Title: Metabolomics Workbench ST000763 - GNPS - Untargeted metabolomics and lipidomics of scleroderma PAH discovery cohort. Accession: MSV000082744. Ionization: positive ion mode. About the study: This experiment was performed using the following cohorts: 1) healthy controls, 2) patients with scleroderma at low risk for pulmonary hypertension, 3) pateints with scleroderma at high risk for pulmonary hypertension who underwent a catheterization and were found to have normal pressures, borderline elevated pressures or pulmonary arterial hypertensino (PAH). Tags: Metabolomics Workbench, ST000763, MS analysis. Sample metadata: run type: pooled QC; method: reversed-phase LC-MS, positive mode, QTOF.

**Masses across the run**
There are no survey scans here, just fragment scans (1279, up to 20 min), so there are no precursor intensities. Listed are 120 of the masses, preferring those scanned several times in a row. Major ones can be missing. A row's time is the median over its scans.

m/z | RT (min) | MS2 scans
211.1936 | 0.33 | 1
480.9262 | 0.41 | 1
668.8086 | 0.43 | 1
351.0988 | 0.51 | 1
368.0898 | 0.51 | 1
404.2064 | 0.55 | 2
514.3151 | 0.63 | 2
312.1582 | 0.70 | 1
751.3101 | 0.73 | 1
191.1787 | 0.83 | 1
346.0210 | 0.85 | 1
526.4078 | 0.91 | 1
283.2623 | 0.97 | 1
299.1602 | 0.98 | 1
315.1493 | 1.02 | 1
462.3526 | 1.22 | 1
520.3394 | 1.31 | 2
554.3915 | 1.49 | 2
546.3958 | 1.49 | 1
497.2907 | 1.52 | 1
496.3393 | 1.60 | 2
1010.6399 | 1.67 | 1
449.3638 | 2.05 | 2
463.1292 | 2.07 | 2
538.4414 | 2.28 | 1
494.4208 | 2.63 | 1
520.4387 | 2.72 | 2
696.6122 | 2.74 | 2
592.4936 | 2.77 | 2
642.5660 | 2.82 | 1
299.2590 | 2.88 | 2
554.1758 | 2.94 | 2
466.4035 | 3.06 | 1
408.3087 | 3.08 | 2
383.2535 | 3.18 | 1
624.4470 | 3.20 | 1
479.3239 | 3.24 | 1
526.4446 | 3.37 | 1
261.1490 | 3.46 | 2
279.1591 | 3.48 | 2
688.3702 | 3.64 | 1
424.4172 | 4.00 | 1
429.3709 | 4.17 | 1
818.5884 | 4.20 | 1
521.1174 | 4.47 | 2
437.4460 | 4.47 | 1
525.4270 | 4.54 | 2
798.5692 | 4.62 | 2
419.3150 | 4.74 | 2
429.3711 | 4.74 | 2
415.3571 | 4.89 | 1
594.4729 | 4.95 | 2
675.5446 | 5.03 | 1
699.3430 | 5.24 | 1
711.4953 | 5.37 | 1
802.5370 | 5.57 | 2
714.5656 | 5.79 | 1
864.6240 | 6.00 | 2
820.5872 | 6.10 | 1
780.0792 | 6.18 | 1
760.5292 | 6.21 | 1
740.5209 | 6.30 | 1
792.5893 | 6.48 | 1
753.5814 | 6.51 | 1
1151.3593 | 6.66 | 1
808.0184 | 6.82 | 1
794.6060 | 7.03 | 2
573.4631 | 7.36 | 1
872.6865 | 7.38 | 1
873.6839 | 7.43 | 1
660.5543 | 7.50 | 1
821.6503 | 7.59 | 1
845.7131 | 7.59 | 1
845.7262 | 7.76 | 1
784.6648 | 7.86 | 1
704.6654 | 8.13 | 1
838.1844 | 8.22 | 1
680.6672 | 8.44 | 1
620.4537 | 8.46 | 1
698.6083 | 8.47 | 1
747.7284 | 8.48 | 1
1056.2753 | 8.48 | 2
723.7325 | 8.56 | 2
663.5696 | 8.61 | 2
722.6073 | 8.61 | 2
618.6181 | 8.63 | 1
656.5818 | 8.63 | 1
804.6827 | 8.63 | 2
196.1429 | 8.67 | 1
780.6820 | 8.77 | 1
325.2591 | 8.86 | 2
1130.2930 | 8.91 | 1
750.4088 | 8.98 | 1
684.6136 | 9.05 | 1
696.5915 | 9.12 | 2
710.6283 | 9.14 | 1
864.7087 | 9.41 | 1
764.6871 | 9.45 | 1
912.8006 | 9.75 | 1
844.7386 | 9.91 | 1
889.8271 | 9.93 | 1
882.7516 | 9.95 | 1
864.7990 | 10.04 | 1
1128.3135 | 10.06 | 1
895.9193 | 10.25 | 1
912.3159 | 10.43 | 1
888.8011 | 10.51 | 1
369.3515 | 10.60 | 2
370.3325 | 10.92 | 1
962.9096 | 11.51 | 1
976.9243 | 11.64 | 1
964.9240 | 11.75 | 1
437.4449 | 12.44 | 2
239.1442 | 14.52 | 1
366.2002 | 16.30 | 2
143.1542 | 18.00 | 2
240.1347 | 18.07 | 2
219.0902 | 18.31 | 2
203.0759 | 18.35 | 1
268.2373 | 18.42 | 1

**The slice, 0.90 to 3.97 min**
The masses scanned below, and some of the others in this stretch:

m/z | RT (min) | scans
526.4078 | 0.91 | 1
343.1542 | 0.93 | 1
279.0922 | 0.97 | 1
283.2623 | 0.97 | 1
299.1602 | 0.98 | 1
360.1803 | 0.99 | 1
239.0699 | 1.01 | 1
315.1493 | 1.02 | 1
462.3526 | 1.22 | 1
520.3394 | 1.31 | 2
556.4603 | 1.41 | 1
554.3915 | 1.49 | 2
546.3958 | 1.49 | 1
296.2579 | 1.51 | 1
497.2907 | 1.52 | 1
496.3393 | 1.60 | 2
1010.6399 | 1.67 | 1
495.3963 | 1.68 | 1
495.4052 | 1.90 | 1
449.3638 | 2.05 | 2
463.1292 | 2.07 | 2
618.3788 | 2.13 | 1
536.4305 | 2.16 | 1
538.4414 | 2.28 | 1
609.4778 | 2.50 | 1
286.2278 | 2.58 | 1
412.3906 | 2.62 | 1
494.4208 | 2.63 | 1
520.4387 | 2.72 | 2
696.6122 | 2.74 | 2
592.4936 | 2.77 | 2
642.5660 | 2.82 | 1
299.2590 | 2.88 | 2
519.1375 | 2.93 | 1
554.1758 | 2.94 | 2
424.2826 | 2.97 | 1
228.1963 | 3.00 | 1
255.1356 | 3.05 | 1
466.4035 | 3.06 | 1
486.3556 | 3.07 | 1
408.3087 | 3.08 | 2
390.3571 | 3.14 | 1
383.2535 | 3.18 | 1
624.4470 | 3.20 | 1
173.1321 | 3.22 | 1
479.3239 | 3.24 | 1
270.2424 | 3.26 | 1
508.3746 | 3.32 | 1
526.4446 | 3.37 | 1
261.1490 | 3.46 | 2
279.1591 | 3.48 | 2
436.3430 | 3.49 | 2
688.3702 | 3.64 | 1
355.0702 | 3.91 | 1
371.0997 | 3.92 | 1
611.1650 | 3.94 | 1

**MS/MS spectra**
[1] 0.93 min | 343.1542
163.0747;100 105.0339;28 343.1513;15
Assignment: Tentatively Di(propylene glycol) dibenzoate, CC(COCC(C)OC(=O)c1ccccc1)OC(=O)c1ccccc1 (C20H22O5, [M+H]+). Estimated probability 0.68. Class: Benzene and substituted derivatives.
Peak formulas, by exact mass: 105.0339 = C7H5O+ | 163.0747 = C10H11O2+ (C10H12O3 lost) | 343.1513 = C20H23O5+ precursor
Chance of each structure for C20H22O5 [M+H]+: Di(propylene glycol) dibenzoate, CC(COCC(C)OC(=O)c1ccccc1)OC(=O)c1ccccc1 (68%) | 2-(2-benzoyloxypropoxy)propyl benzoate, CC(COC(=O)c1ccccc1)OCC(C)OC(=O)c1ccccc1 (9%) | 3-(3-benzoyloxypropoxy)propyl benzoate, O=C(OCCCOCCCOC(=O)c1ccccc1)c1ccccc1 (8%) | 2-(1-benzoyloxypropan-2-yloxy)propyl benzoate, CC(COC(=O)c1ccccc1)OC(C)COC(=O)c1ccccc1 (8%) | other (7%)

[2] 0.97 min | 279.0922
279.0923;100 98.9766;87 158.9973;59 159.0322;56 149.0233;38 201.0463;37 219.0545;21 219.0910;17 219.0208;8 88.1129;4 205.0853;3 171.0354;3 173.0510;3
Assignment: Composition C18H16OP+; not identified further. Much of the strong signal is not assigned to this ion.

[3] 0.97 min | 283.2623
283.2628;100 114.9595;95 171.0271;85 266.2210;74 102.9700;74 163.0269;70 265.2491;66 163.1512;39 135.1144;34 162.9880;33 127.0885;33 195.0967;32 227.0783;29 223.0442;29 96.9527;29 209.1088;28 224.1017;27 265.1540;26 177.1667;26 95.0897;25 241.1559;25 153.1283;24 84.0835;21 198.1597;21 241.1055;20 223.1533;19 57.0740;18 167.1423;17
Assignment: Ion formula probably C18H35O2+. The call may need more than this one scan. Much of the strong signal is not assigned to this ion.

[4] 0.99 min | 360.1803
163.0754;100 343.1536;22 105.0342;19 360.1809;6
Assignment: Comes out with scan 1, and the two masses fit one molecule, C20H22O5, as [M+H]+ there and [M+NH4]+ here. [M+NH4]+ of C20H22O5; a weak lead is Di(propylene glycol) dibenzoate, CC(COCC(C)OC(=O)c1ccccc1)OC(=O)c1ccccc1 or something close to it. Estimated probability 0.58.
Peak formulas, by exact mass: 105.0342 = C7H5O+ | 163.0754 = C10H11O2+ (C10H15NO3 lost) | 343.1536 = C20H23O5+ (NH3 lost) | 360.1809 = C20H26NO5+ precursor
Chance of each structure for C20H22O5 [M+NH4]+: Di(propylene glycol) dibenzoate, CC(COCC(C)OC(=O)c1ccccc1)OC(=O)c1ccccc1 (40%) | 3-(3-benzoyloxypropoxy)propyl benzoate, O=C(OCCCOCCCOC(=O)c1ccccc1)c1ccccc1 (8%) | 2-(2-benzoyloxypropoxy)propyl benzoate, CC(COC(=O)c1ccccc1)OCC(C)OC(=O)c1ccccc1 (4%) | 2-(1-benzoyloxypropan-2-yloxy)propyl benzoate, CC(COC(=O)c1ccccc1)OC(C)COC(=O)c1ccccc1 (3%) | other (45%)

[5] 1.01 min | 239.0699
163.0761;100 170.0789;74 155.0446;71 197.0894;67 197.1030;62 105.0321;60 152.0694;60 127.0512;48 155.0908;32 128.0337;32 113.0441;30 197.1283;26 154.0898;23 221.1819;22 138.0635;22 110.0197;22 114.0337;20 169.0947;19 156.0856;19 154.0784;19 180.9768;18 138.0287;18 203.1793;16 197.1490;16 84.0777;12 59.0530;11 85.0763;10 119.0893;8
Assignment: Ion formula probably C15H11O3+. The call may need more than this one scan.

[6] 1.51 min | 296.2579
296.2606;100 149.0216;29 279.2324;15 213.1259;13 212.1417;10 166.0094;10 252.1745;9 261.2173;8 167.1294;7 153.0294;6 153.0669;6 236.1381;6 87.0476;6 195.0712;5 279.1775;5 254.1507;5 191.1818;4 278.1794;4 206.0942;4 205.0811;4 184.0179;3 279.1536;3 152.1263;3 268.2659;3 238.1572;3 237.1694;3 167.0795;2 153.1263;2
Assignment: Precursor loses NH3 to 279.2324.

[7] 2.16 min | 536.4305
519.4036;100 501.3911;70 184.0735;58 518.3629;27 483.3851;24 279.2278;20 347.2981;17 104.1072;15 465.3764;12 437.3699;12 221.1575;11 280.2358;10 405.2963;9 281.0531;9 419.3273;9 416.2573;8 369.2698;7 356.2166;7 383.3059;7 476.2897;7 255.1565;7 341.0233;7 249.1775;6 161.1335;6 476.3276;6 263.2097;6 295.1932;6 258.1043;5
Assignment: Precursor loses NH3 to 519.4036. Fragments with one fitting formula: 104.1072 C5H14NO+.

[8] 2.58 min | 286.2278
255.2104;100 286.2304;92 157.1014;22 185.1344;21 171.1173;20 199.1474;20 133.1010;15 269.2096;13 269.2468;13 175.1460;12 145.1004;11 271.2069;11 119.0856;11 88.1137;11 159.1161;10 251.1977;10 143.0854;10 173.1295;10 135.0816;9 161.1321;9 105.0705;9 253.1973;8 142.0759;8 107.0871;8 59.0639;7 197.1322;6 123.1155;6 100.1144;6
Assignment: Fragments with one fitting formula: 171.1173 C13H15+, 161.1321 C12H17+, 157.1014 C12H13+, 143.0854 C11H11+, 133.1010 C10H13+, 119.0856 C9H11+, 105.0705 C8H9+.

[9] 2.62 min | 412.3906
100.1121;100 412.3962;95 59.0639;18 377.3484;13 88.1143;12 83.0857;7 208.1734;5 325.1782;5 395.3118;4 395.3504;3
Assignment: Fragments with one fitting formula: 100.1121 C6H14N+, 83.0857 C6H11+. Formula candidates: C24H50N3O2+, score 0.29.

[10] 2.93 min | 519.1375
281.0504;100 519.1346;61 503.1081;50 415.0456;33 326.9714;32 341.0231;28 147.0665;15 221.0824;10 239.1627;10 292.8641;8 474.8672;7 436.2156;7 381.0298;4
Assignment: Likely siloxane background ion. Estimated probability 0.95.

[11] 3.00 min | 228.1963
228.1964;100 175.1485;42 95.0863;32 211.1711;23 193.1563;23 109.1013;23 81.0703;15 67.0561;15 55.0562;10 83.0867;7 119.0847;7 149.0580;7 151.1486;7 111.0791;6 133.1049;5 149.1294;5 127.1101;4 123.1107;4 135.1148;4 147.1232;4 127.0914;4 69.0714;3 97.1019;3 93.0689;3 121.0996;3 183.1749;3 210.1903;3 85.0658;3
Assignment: Composition C13H26NO2+; not identified further. Estimated probability 1.00. Class: Fatty Acyls.
Peak formulas, by exact mass: 81.0703 = C6H9+ (C7H17NO2 lost) | 85.0658 = C5H9O+ (C8H17NO lost) | 93.0689 = C7H9+ | 95.0863 = C7H11+ (C6H15NO2 lost) | 97.1019 = C7H13+ (C6H13NO2 lost) | 109.1013 = C8H13+ (C5H13NO2 lost) | 119.0847 = C9H11+ | 151.1486 = C11H19+ (C2H7NO2 lost) | 175.1485 = C13H19+ (2 H2O + NH3 lost) | 183.1749 = C12H23O+ (CH3NO lost) | 228.1964 = C13H26NO2+ precursor

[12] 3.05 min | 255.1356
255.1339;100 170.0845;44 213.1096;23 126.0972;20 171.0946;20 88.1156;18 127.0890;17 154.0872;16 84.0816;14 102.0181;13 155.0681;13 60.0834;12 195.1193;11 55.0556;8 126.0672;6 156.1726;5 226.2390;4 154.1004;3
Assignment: Fragments with one fitting formula: 84.0816 C5H10N+. Often a marker: 84.0816 (lysine or pipecolate immonium); isomers are possible.

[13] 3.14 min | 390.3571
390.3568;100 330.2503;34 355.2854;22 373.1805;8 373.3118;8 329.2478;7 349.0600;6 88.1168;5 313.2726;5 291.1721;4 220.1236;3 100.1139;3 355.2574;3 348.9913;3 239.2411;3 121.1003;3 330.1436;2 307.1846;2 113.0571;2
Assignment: Ion formula probably C22H48NO4+. This scan alone may not settle the call.

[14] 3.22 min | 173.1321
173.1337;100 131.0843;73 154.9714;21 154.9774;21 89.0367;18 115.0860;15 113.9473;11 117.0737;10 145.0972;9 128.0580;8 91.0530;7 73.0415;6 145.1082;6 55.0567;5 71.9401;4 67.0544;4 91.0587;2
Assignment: Ion formula probably C13H17+. The call may need more than this one scan.

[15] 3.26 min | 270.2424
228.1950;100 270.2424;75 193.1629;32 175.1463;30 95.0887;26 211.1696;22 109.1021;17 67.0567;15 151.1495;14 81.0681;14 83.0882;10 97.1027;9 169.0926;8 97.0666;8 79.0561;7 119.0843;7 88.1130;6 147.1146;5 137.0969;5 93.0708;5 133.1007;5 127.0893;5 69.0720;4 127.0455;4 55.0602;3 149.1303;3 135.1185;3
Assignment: Precursor loses C3H6 to 228.1950, C3H9N to 211.1696.

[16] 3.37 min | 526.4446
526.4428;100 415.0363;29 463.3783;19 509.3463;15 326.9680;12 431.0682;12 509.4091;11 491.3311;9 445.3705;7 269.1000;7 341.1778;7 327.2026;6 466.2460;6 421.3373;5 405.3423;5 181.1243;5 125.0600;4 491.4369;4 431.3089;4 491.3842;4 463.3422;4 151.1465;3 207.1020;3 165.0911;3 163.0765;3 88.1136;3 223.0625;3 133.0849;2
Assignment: Fragments with one fitting formula: 125.0600 C7H9O2+.

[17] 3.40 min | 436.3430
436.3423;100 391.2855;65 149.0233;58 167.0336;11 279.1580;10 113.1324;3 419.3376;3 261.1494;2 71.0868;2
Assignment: Ion C26H46NO4+, likely [M+NH4]+ of C26H42O4; structure open. Estimated probability 0.94. Class: Benzene and substituted derivatives.
Peak formulas, by exact mass: 113.1324 = C8H17+ | 149.0233 = C8H5O3+ | 167.0336 = C8H7O4+ | 279.1580 = C16H23O4+ (C10H23N lost) | 391.2855 = C24H39O4+ (C2H7N lost) | 436.3423 = C26H46NO4+ precursor

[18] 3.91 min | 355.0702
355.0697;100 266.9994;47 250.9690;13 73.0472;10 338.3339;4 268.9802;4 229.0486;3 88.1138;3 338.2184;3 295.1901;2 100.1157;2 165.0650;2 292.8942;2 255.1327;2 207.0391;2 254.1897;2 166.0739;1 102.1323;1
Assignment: Likely siloxane background ion. Estimated probability 0.95.

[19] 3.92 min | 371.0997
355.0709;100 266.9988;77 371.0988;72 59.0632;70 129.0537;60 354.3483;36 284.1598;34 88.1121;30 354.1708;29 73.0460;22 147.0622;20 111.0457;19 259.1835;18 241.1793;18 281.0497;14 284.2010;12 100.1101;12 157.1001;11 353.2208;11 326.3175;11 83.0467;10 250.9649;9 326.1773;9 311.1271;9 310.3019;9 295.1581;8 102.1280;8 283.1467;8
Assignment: Fragments with one fitting formula: 102.1280 C6H16N+, 88.1121 C5H14N+.

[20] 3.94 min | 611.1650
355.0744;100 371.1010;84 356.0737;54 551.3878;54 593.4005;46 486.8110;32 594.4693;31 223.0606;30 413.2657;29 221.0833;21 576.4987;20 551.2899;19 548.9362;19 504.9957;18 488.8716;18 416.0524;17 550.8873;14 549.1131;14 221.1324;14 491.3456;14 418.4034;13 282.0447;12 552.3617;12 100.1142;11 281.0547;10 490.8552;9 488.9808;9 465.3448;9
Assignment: Likely siloxane background ion. This scan alone may not settle the call. Estimated probability 0.81.

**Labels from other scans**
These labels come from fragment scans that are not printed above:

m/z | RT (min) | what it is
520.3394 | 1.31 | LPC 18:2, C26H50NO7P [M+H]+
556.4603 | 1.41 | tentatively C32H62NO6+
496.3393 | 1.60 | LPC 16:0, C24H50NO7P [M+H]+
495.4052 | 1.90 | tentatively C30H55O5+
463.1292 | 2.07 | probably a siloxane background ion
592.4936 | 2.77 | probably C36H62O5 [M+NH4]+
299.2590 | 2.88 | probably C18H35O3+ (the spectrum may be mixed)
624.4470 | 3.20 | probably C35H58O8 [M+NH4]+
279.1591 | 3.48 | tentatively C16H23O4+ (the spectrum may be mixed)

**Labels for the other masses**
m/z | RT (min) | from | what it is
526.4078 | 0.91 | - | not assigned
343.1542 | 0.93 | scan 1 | tentatively Di(propylene glycol) dibenzoate, C20H22O5 [M+H]+, usually a lab contaminant
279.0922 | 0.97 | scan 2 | probably C18H16OP+ (the spectrum may be mixed)
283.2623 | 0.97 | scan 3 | tentatively C18H35O2+ (the spectrum may be mixed)
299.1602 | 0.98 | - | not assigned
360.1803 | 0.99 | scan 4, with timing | probably [M+NH4]+ of the molecule that gives 343.1542 (tentatively Di(propylene glycol) dibenzoate), usually a lab contaminant
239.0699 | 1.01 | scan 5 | tentatively C15H11O3+
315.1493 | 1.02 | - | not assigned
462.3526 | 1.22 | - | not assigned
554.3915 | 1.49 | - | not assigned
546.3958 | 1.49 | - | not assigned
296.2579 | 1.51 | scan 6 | not assigned
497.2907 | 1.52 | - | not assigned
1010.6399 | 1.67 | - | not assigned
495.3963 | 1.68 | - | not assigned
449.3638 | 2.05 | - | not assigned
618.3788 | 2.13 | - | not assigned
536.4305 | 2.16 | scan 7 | not assigned
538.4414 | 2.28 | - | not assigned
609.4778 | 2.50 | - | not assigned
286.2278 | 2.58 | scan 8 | not assigned
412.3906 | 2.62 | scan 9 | not assigned
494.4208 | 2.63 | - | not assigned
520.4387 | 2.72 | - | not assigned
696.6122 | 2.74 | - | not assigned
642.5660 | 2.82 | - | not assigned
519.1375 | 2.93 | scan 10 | probably a siloxane background ion
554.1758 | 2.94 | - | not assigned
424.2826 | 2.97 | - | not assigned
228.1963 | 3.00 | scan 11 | C13H26NO2+
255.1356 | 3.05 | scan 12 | not assigned
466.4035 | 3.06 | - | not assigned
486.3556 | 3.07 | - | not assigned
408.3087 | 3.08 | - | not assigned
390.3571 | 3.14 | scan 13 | tentatively C22H48NO4+
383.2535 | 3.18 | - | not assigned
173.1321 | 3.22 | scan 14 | tentatively C13H17+
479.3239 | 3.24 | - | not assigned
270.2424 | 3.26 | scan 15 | not assigned
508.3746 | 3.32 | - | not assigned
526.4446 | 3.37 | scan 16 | not assigned
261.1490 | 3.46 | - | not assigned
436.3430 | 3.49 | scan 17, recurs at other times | probably C26H42O4 [M+NH4]+ (perhaps background, or a peak's tail)
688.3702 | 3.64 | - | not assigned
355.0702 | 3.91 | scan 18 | probably a siloxane background ion
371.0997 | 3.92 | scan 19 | not assigned
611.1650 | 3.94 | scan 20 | probably a siloxane background ion

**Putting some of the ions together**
- At 0.93 min, 2 masses probably come from one molecule, tentatively Di(propylene glycol) dibenzoate (C20H22O5), usually a lab contaminant: 343.1542 [M+H]+ and 360.1803 [M+NH4]+.